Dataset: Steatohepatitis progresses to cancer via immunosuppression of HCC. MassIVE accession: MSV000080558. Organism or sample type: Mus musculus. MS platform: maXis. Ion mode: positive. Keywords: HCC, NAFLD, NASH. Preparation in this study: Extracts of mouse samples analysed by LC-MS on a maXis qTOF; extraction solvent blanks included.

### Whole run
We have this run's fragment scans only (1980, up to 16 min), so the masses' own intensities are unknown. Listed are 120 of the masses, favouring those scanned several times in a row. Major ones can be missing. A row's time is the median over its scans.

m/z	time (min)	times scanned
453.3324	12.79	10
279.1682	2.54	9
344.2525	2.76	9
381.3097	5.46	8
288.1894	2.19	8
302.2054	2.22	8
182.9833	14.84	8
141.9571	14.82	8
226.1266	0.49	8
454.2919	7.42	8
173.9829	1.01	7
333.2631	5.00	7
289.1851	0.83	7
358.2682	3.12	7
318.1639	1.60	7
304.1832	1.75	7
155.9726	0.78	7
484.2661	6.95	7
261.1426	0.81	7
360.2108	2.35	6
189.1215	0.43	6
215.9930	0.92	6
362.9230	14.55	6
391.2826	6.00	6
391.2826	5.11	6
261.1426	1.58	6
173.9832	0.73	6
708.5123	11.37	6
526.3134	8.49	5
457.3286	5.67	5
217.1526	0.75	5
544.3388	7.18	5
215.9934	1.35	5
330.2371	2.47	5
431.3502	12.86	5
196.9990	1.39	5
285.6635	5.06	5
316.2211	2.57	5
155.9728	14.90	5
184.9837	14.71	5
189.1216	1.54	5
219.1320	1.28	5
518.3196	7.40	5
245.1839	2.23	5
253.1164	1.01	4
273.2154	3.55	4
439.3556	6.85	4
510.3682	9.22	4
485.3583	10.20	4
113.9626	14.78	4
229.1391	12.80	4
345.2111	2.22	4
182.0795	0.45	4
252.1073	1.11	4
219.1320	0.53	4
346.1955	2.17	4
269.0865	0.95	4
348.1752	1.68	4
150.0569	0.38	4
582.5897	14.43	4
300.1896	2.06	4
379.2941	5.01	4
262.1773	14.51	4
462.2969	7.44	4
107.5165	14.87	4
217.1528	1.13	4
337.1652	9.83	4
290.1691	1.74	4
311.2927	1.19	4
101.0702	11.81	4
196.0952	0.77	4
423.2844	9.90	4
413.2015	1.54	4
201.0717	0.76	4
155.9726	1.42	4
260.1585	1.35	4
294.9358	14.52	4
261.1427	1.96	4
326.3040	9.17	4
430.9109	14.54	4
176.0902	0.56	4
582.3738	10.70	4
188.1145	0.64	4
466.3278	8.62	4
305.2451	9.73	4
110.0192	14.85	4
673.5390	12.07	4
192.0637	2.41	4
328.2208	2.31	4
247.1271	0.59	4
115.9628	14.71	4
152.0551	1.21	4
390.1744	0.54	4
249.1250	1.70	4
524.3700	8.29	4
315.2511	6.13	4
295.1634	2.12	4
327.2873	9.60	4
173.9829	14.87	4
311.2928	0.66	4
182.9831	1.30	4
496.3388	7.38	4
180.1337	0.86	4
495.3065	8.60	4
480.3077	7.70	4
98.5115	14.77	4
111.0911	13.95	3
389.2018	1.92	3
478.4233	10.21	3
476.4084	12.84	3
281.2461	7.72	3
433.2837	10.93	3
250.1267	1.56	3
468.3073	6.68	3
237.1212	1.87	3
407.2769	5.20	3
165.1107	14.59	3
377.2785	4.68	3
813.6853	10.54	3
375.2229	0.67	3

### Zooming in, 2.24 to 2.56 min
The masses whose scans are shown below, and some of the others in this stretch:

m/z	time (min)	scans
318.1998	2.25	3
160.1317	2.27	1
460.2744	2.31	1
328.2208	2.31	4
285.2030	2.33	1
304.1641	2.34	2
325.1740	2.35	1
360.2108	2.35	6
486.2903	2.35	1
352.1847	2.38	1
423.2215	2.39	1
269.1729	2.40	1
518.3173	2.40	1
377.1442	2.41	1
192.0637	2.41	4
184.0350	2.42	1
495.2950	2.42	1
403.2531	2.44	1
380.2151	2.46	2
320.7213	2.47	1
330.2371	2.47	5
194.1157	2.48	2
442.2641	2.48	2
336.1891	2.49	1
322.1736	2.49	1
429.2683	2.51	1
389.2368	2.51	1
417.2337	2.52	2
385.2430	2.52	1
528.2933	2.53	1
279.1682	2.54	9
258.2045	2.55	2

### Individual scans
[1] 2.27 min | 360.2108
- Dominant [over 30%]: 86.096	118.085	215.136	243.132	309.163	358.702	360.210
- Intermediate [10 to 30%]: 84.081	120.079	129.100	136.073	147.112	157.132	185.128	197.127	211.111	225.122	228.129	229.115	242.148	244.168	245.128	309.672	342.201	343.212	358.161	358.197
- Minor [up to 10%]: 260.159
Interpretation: C16H30N3O6+; most likely C16H29N3O6 as [M+H]+. No structure assigned.
Peaks:
  360.210 = precursor
  342.201 = C16H28N3O5+ loss of H2O
  260.159 = C11H22N3O4+ loss of C5H8O2
  245.128 = C14H17N2O2+
  243.132 = C11H19N2O4+ loss of C5H11NO2
  242.148 = C11H20N3O3+ loss of C5H10O3
  229.115 = C10H17N2O4+ loss of C6H13NO2
  225.122 = C11H17N2O3+ loss of C5H13NO3
  215.136 = C10H19N2O3+ loss of C6H11NO3
  211.111 = C15H15O+
  197.127 = C10H17N2O2+ loss of C6H13NO4
  185.128 = C9H17N2O2+ loss of C7H13NO4
  157.132 = C8H17N2O+
  147.112 = C6H15N2O2+
  129.100 = C6H13N2O+
  120.079 = C8H10N+
  118.085 = C5H12NO2+
  86.096 = C5H12N+
  84.081 = C5H10N+

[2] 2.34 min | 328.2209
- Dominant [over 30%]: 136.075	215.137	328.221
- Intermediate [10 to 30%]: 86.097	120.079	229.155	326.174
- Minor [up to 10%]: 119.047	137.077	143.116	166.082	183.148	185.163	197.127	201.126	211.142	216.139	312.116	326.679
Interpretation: C16H30N3O4+; most likely C16H29N3O4 as [M+H]+. No structure assigned.
Peaks:
  328.221 = precursor
  215.137 = C10H19N2O3+ loss of C6H11NO
  211.142 = C11H19N2O2+ loss of C5H11NO2
  201.126 = C14H17O+
  197.127 = C10H17N2O2+ loss of C6H13NO2
  185.163 = C10H21N2O+ loss of C6H9NO3
  183.148 = C10H19N2O+ loss of C6H11NO3
  166.082 = C4H12N3O4+ loss of C12H18
  143.116 = C7H15N2O+ loss of C9H15NO3
  136.075 = C8H10NO+ loss of C8H20N2O3
  120.079 = C8H10N+
  86.097 = C5H12N+
Chance of each structure for C16H29N3O4 [M+H]+:
  0.13 Ile-Pro-Val, CCC(C)C(N)C(=O)N1CCCC1C(=O)NC(C(=O)O)C(C)C
  0.06 Leu-Pro-Val, CC(C)CC(N)C(=O)N1CCCC1C(=O)NC(C(=O)O)C(C)C
  0.03 Leu-Val-Pro, CC(C)CC(N)C(=O)NC(C(=O)N1CCCC1C(=O)O)C(C)C
  0.78 none of these

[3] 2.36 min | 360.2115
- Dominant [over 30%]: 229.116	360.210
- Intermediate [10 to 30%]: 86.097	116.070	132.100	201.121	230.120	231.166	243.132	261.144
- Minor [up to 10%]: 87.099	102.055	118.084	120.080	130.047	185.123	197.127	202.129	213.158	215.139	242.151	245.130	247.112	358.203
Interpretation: C16H30N3O6+; most likely C16H29N3O6 as [M+H]+. No structure assigned.
Peaks:
  360.210 = precursor
  261.144 = C11H21N2O5+ loss of C5H9NO
  243.132 = C11H19N2O4+ loss of C5H11NO2
  231.166 = C11H23N2O3+ loss of C5H7NO3
  229.116 = C10H17N2O4+ loss of C6H13NO2
  213.158 = C11H21N2O2+ loss of C5H9NO4
  201.121 = C9H17N2O3+ loss of C7H13NO3
  197.127 = C10H17N2O2+ loss of C6H13NO4
  132.100 = C6H14NO2+
  130.047 = C5H8NO3+
  120.080 = C8H10N+
  118.084 = C5H12NO2+
  116.070 = C5H10NO2+
  102.055 = C4H8NO2+
  86.097 = C5H12N+

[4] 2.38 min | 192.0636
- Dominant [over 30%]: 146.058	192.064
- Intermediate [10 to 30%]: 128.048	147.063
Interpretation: C10H10NO3+; most likely C10H9NO3 as [M+H]+. No structure assigned.
Peaks:
  192.064 = precursor
  146.058 = C9H8NO+ loss of CH2O2
  128.048 = C9H6N+ loss of CH2O2 + H2O
Chance of each structure for C10H9NO3 [M+H]+:
  0.22 (2-oxo-2,3-dihydro-1H-indol-3-yl)acetic acid, O=C(O)CC1C(O)=Nc2ccccc21
  0.06 3-oxo-2,4-dihydro-1H-quinoline-2-carboxylic acid, O=C(O)C1Nc2ccccc2CC1=O
  0.03 2-oxo-1,2,3,4-tetrahydroquinoline-4-carboxylic acid, O=C(O)C1CC(O)=Nc2ccccc21
  0.03 5-hydroxyindole-3-acetic acid, O=C(O)Cc1c[nH]c2ccc(O)cc12
  0.66 none of these

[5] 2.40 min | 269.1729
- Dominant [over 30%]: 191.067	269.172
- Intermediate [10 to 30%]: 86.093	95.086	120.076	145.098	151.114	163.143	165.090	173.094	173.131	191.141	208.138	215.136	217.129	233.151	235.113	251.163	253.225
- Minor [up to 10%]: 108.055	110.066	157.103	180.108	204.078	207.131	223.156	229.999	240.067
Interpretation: Ion formula probably C15H25O4+.

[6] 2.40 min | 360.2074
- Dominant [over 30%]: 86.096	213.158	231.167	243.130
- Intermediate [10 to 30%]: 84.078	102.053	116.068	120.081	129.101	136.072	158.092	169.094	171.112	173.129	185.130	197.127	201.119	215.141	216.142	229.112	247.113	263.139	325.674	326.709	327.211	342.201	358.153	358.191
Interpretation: Losses from the precursor: C5H7NO3 to 231.167. Fragments with one fitting formula: 102.053 C4H8NO2+, 86.096 C5H12N+. Commonly read as 86.096 (leucine or isoleucine immonium), though other structures fit. Formula: undetermined. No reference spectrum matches.

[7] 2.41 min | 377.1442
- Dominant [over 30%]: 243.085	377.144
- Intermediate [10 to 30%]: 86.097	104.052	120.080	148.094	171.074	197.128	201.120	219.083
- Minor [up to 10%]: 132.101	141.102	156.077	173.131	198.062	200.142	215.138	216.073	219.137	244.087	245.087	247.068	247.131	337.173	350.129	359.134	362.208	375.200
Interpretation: [M+H]+ of C17H20N4O6; best candidate, uncertain: Riboflavin, Cc1cc2nc3c(=O)[nH]c(=O)nc-3n(CC(O)C(O)C(O)CO)c2cc1C. Class: Pteridines and derivatives.
Peaks:
  377.144 = precursor
  359.134 = C17H19N4O5+ loss of H2O
  350.129 = C16H20N3O6+ loss of HCN
  247.131 = C15H19O3+ loss of C2H2N4O3
  219.137 = C14H19O2+ loss of C3H2N4O4
  216.073 = C11H10N3O2+ loss of C6H11NO4
  201.120 = C9H17N2O3+ loss of C8H4N2O3
  200.142 = C14H18N+ loss of C3H3N3O6
  197.128 = C10H17N2O2+ loss of C7H4N2O4
  173.131 = C13H17+
  171.074 = C7H11N2O3+
  141.102 = C7H13N2O+
  132.101 = C6H14NO2+
  120.080 = C8H10N+
  86.097 = C5H12N+
Chance of each structure for C17H20N4O6 [M+H]+:
  0.58 Riboflavin, Cc1cc2nc3c(=O)[nH]c(=O)nc-3n(CC(O)C(O)C(O)CO)c2cc1C
  0.08 Cc1ccc2c(nc3c(=O)[nH]c(=O)nc-3n2CC(O)C(O)C(O)CO)c1C
  0.34 none of these

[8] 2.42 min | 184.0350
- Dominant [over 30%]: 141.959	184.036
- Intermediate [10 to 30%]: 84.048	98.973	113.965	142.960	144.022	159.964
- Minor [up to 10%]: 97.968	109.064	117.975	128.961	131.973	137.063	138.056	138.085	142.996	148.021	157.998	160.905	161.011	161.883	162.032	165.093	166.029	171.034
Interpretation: Composition C9H7NNaO2+; not identified further. Another ion of the same compound would help confirm this. Some main peaks are unassigned, so the spectrum may be mixed.

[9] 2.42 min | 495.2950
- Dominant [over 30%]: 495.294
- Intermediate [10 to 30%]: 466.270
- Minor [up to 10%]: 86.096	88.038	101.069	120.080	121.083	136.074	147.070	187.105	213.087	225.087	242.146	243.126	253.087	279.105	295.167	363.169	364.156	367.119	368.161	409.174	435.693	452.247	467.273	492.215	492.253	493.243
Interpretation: C28H39N4O4+; most likely C28H38N4O4 as [M+H]+. No structure assigned. This scan alone may not settle the call.
Peaks:
  495.294 = precursor
  466.270 = C27H36N3O4+ loss of CH3N
  452.247 = C26H34N3O4+ loss of C2H5N
  368.161 = C20H22N3O4+ loss of C8H17N
  363.169 = C22H23N2O3+ loss of C6H16N2O
  295.167 = C20H23O2+
  279.105 = C12H15N4O4+
  242.146 = C11H20N3O3+
  225.087 = C10H13N2O4+
  213.087 = C9H13N2O4+
  187.105 = C8H15N2O3+
  136.074 = C8H10NO+
  120.080 = C8H10N+
  101.069 = C4H9N2O+
  88.038 = C3H6NO2+
  86.096 = C5H12N+

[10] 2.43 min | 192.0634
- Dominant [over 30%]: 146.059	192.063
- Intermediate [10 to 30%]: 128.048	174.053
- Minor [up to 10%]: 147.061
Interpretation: Composition C10H10NO3+; not identified further. Class: Indoles and derivatives.
Peaks:
  192.063 = precursor
  174.053 = C10H8NO2+ loss of H2O
  146.059 = C9H8NO+ loss of CH2O2
  128.048 = C9H6N+ loss of CH2O2 + H2O

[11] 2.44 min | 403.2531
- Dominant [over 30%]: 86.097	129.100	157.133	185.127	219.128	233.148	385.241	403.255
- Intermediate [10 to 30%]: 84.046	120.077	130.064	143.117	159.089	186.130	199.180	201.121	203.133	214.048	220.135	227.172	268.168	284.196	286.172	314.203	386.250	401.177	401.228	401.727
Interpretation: C18H35N4O6+; most likely C18H34N4O6 as [M+H]+. No structure assigned.
Peaks:
  403.255 = precursor
  385.241 = C18H33N4O5+ loss of H2O
  314.203 = C15H28N3O4+ loss of C3H7NO2
  286.172 = C13H24N3O4+ loss of C5H11NO2
  284.196 = C14H26N3O3+ loss of C4H9NO3
  233.148 = C10H21N2O4+ loss of C8H14N2O2
  227.172 = C12H23N2O2+ loss of C6H12N2O4
  214.048 = C12H8NO3+
  201.121 = C9H17N2O3+
  199.180 = C11H23N2O+
  185.127 = C9H17N2O2+
  157.133 = C8H17N2O+
  143.117 = C7H15N2O+
  130.064 = C9H8N+
  129.100 = C6H13N2O+
  120.077 = C3H10N3O2+
  86.097 = C5H12N+

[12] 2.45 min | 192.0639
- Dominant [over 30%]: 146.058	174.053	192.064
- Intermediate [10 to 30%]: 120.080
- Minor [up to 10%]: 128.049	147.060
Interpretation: C10H10NO3+; most likely C10H9NO3 as [M+H]+. No structure assigned.
Peaks:
  192.064 = precursor
  174.053 = C10H8NO2+ loss of H2O
  146.058 = C9H8NO+ loss of CH2O2
  128.049 = C9H6N+ loss of CH2O2 + H2O
  120.080 = C8H10N+ loss of C2O3
Chance of each structure for C10H9NO3 [M+H]+:
  0.38 (2-oxo-2,3-dihydro-1H-indol-3-yl)acetic acid, O=C(O)CC1C(O)=Nc2ccccc21
  0.62 none of these

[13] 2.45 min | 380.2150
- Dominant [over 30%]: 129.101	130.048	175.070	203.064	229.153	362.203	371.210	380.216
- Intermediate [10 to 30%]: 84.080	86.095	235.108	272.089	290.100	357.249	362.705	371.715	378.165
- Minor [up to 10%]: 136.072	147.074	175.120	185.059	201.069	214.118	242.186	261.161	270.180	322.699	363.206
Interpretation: Ion formula probably C19H30N3O5+. This scan alone may not settle the call.
Peaks:
  380.216 = precursor
  362.203 = C19H28N3O4+ loss of H2O
  270.180 = C13H24N3O3+ loss of C6H6O2
  229.153 = C11H21N2O3+ loss of C8H9NO2
  203.064 = C7H11N2O5+ loss of C12H19N
  201.069 = C16H9+
  185.059 = C12H9O2+
  175.070 = C6H11N2O4+
  147.074 = C5H11N2O3+
  130.048 = C5H8NO3+
  129.101 = C6H13N2O+
  86.095 = C5H12N+
  84.080 = C5H10N+
Chance of each structure for C19H29N3O5 [M+H]+:
  0.06 Leu-Phe-Thr, CC(C)CC(N)C(=O)NC(Cc1ccccc1)C(=O)NC(C(=O)O)C(C)O
  0.05 Phe-Ile-Thr, CCC(C)C(NC(=O)C(N)Cc1ccccc1)C(=O)NC(C(=O)O)C(C)O
  0.04 Ile-Phe-Thr, CCC(C)C(N)C(=O)NC(Cc1ccccc1)C(=O)NC(C(=O)O)C(C)O
  0.03 Phe-Leu-Thr, CC(C)CC(NC(=O)C(N)Cc1ccccc1)C(=O)NC(C(=O)O)C(C)O
  0.82 none of these

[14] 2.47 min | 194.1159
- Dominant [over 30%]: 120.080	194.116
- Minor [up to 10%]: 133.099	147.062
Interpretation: C11H16NO2+; most likely C11H15NO2 as [M+H]+. No structure assigned. This scan alone may not settle the call.
Peaks:
  194.116 = precursor
  133.099 = C10H13+ loss of CH3NO2
  120.080 = C8H10N+ loss of C3H6O2
Chance of each structure for C11H15NO2 [M+H]+:
  0.39 Ethyl L-phenylalanate, CCOC(=O)C(N)Cc1ccccc1
  0.61 none of these

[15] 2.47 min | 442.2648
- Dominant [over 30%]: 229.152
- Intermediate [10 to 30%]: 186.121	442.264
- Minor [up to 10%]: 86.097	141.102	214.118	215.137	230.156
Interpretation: C20H36N5O6+; most likely C20H35N5O6 as [M+H]+. No structure assigned.
Peaks:
  442.264 = precursor
  229.152 = C11H21N2O3+
  215.137 = C10H19N2O3+
  214.118 = C9H16N3O3+
  186.121 = C8H16N3O2+
  141.102 = C7H13N2O+
  86.097 = C5H12N+
Chance of each structure for C20H35N5O6 [M+H]+:
  0.12 CCC(C)C(NC(=O)C1CCCN1C(=O)C(NC(=O)C(N)CC(N)=O)C(C)C)C(=O)O (in silico)
  0.06 CC(C)CC(NC(=O)C1CCCN1C(=O)C(NC(=O)C(N)CC(N)=O)C(C)C)C(=O)O (in silico)
  0.82 none of these

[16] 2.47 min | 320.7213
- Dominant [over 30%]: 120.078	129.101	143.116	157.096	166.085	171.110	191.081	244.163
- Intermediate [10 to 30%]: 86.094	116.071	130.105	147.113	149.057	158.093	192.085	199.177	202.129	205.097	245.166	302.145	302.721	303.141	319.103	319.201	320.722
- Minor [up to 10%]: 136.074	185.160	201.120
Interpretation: Fragments with one fitting formula: 116.071 C5H10NO2+. Formula: undetermined. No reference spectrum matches.

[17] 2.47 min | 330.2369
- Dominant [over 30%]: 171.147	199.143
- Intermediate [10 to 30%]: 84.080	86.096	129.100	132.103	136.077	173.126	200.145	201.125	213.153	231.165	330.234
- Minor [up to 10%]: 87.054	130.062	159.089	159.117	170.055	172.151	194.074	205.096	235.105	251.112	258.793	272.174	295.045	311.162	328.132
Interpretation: C16H32N3O4+; most likely C16H31N3O4 as [M+H]+. No structure assigned.
Peaks:
  330.234 = precursor
  201.125 = C14H17O+
  199.143 = C10H19N2O2+ loss of C6H13NO2
  173.126 = C8H17N2O2+ loss of C8H15NO2
  171.147 = C9H19N2O+ loss of C7H13NO3
  170.055 = C6H8N3O3+
  159.117 = C12H15+
  129.100 = C6H13N2O+
  87.054 = C3H7N2O+
  86.096 = C5H12N+
  84.080 = C5H10N+
Chance of each structure for C16H31N3O4 [M+H]+:
  0.16 Val-Val-Ile, CCC(C)C(NC(=O)C(NC(=O)C(N)C(C)C)C(C)C)C(=O)O
  0.12 Val-Val-Leu, CC(C)CC(NC(=O)C(NC(=O)C(N)C(C)C)C(C)C)C(=O)O
  0.72 none of these

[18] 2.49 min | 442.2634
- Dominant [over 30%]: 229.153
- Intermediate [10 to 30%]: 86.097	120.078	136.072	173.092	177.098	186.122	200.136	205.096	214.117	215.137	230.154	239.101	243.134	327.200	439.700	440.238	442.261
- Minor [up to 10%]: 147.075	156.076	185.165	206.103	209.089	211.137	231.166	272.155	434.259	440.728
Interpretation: C20H36N5O6+; most likely C20H35N5O6 as [M+H]+. No structure assigned. This scan alone may not settle the call.
Peaks:
  442.261 = precursor
  327.200 = C15H27N4O4+ loss of C5H9NO2
  272.155 = C7H22N5O6+ loss of C13H14
  239.101 = C11H15N2O4+
  229.153 = C11H21N2O3+
  215.137 = C10H19N2O3+
  214.117 = C9H16N3O3+
  211.137 = C6H19N4O4+
  206.103 = C9H12N5O+
  205.096 = C11H13N2O2+
  200.136 = C9H18N3O2+
  186.122 = C8H16N3O2+
  185.165 = C10H21N2O+
  177.098 = C5H13N4O3+
  173.092 = C7H13N2O3+
  156.076 = C6H10N3O2+
  147.075 = C5H11N2O3+
  86.097 = C5H12N+
Chance of each structure for C20H35N5O6 [M+H]+:
  0.11 CCC(C)C(NC(=O)C1CCCN1C(=O)C(NC(=O)C(N)CC(N)=O)C(C)C)C(=O)O (in silico)
  0.06 CC(C)CC(NC(=O)C1CCCN1C(=O)C(NC(=O)C(N)CC(N)=O)C(C)C)C(=O)O (in silico)
  0.83 none of these

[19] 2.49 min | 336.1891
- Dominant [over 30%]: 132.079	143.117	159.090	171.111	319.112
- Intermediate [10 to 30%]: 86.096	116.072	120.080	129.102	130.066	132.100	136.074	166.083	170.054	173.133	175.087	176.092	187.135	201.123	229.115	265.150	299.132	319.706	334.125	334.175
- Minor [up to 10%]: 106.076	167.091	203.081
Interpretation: Ion formula probably C17H26N3O4+.
Peaks:
  265.150 = C14H21N2O3+ loss of C3H5NO
  229.115 = C10H17N2O4+ loss of C7H9N
  203.081 = C11H11N2O2+ loss of C6H15NO2
  201.123 = C9H17N2O3+ loss of C8H9NO
  176.092 = C7H14NO4+ loss of C10H12N2
  175.087 = C10H11N2O+ loss of C7H15NO3
  171.111 = C8H15N2O2+ loss of C9H11NO2
  170.054 = C6H8N3O3+ loss of C11H18O
  166.083 = C9H12NO2+ loss of C8H14N2O2
  159.090 = C10H11N2+ loss of C7H15NO4
  143.117 = C7H15N2O+ loss of C10H11NO3
  136.074 = C8H10NO+
  132.100 = C6H14NO2+
  132.079 = C9H10N+
  129.102 = C6H13N2O+
  120.080 = C8H10N+
  86.096 = C5H12N+
Chance of each structure for C17H25N3O4 [M+H]+:
  0.31 Gly-Leu-Phe, CC(C)CC(NC(=O)CN)C(=O)NC(Cc1ccccc1)C(=O)O
  0.69 none of these

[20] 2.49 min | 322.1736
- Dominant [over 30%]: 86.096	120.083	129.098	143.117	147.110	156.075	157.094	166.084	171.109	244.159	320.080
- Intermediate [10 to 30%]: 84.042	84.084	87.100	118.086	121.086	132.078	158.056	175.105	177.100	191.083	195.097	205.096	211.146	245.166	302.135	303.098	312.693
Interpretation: C16H24N3O4+; most likely C16H23N3O4 as [M+H]+. No structure assigned.
Peaks:
  205.096 = C11H13N2O2+ loss of C5H11NO2
  191.083 = C15H11+
  177.100 = C10H13N2O+ loss of C6H11NO3
  175.105 = C7H15N2O3+ loss of C9H9NO
  166.084 = C9H12NO2+ loss of C7H12N2O2
  158.056 = C5H8N3O3+ loss of C11H16O
  156.075 = C6H10N3O2+ loss of C10H14O2
  147.110 = C6H15N2O2+ loss of C10H9NO2
  143.117 = C7H15N2O+ loss of C9H9NO3
  118.086 = C5H12NO2+
  86.096 = C5H12N+
  84.042 = C4H6NO+

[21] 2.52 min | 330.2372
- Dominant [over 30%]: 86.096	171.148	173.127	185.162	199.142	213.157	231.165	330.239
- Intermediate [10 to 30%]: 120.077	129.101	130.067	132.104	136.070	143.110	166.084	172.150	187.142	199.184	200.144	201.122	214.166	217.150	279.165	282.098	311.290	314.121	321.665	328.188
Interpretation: C16H32N3O4+; most likely C16H31N3O4 as [M+H]+. No structure assigned.
Peaks:
  330.239 = precursor
  213.157 = C11H21N2O2+ loss of C5H11NO2
  201.122 = C9H17N2O3+ loss of C7H15NO
  199.142 = C10H19N2O2+ loss of C6H13NO2
  187.142 = C9H19N2O2+ loss of C7H13NO2
  185.162 = C10H21N2O+ loss of C6H11NO3
  173.127 = C8H17N2O2+ loss of C8H15NO2
  171.148 = C9H19N2O+ loss of C7H13NO3
  166.084 = C9H12NO2+
  136.070 = C3H10N3O3+ loss of C13H22O
  129.101 = C6H13N2O+
  120.077 = C3H10N3O2+
  86.096 = C5H12N+
Chance of each structure for C16H31N3O4 [M+H]+:
  0.15 Val-Val-Ile, CCC(C)C(NC(=O)C(NC(=O)C(N)C(C)C)C(C)C)C(=O)O
  0.12 Val-Val-Leu, CC(C)CC(NC(=O)C(NC(=O)C(N)C(C)C)C(C)C)C(=O)O
  0.73 none of these

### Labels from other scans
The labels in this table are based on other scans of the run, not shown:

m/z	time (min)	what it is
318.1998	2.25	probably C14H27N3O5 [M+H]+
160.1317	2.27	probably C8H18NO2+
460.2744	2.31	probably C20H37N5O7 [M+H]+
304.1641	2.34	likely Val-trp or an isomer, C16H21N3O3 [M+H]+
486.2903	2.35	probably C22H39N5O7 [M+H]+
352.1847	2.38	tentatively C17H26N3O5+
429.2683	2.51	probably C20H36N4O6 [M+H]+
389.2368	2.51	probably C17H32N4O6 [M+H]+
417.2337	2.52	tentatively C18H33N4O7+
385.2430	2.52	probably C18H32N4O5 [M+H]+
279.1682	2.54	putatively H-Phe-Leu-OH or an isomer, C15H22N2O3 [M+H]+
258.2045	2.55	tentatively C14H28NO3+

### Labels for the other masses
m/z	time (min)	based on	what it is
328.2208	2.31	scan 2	probably C16H29N3O4 [M+H]+
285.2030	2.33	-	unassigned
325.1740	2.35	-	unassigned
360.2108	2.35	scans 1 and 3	probably C16H29N3O6 [M+H]+
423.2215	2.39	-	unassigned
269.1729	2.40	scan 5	tentatively C15H25O4+
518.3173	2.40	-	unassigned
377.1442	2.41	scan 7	tentatively Riboflavin, C17H20N4O6 [M+H]+
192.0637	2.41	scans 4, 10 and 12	probably C10H9NO3 [M+H]+
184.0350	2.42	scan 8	probably C9H7NNaO2+ (the spectrum may be mixed)
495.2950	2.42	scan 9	probably C28H38N4O4 [M+H]+
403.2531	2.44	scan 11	probably C18H34N4O6 [M+H]+
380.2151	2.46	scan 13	tentatively C19H30N3O5+
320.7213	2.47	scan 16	unassigned
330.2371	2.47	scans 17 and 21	probably C16H31N3O4 [M+H]+
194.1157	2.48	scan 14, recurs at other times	probably C11H15NO2 [M+H]+ (perhaps background, or a peak's tail)
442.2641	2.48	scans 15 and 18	probably C20H35N5O6 [M+H]+
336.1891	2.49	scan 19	tentatively C17H26N3O4+
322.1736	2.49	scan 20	probably C16H23N3O4 [M+H]+
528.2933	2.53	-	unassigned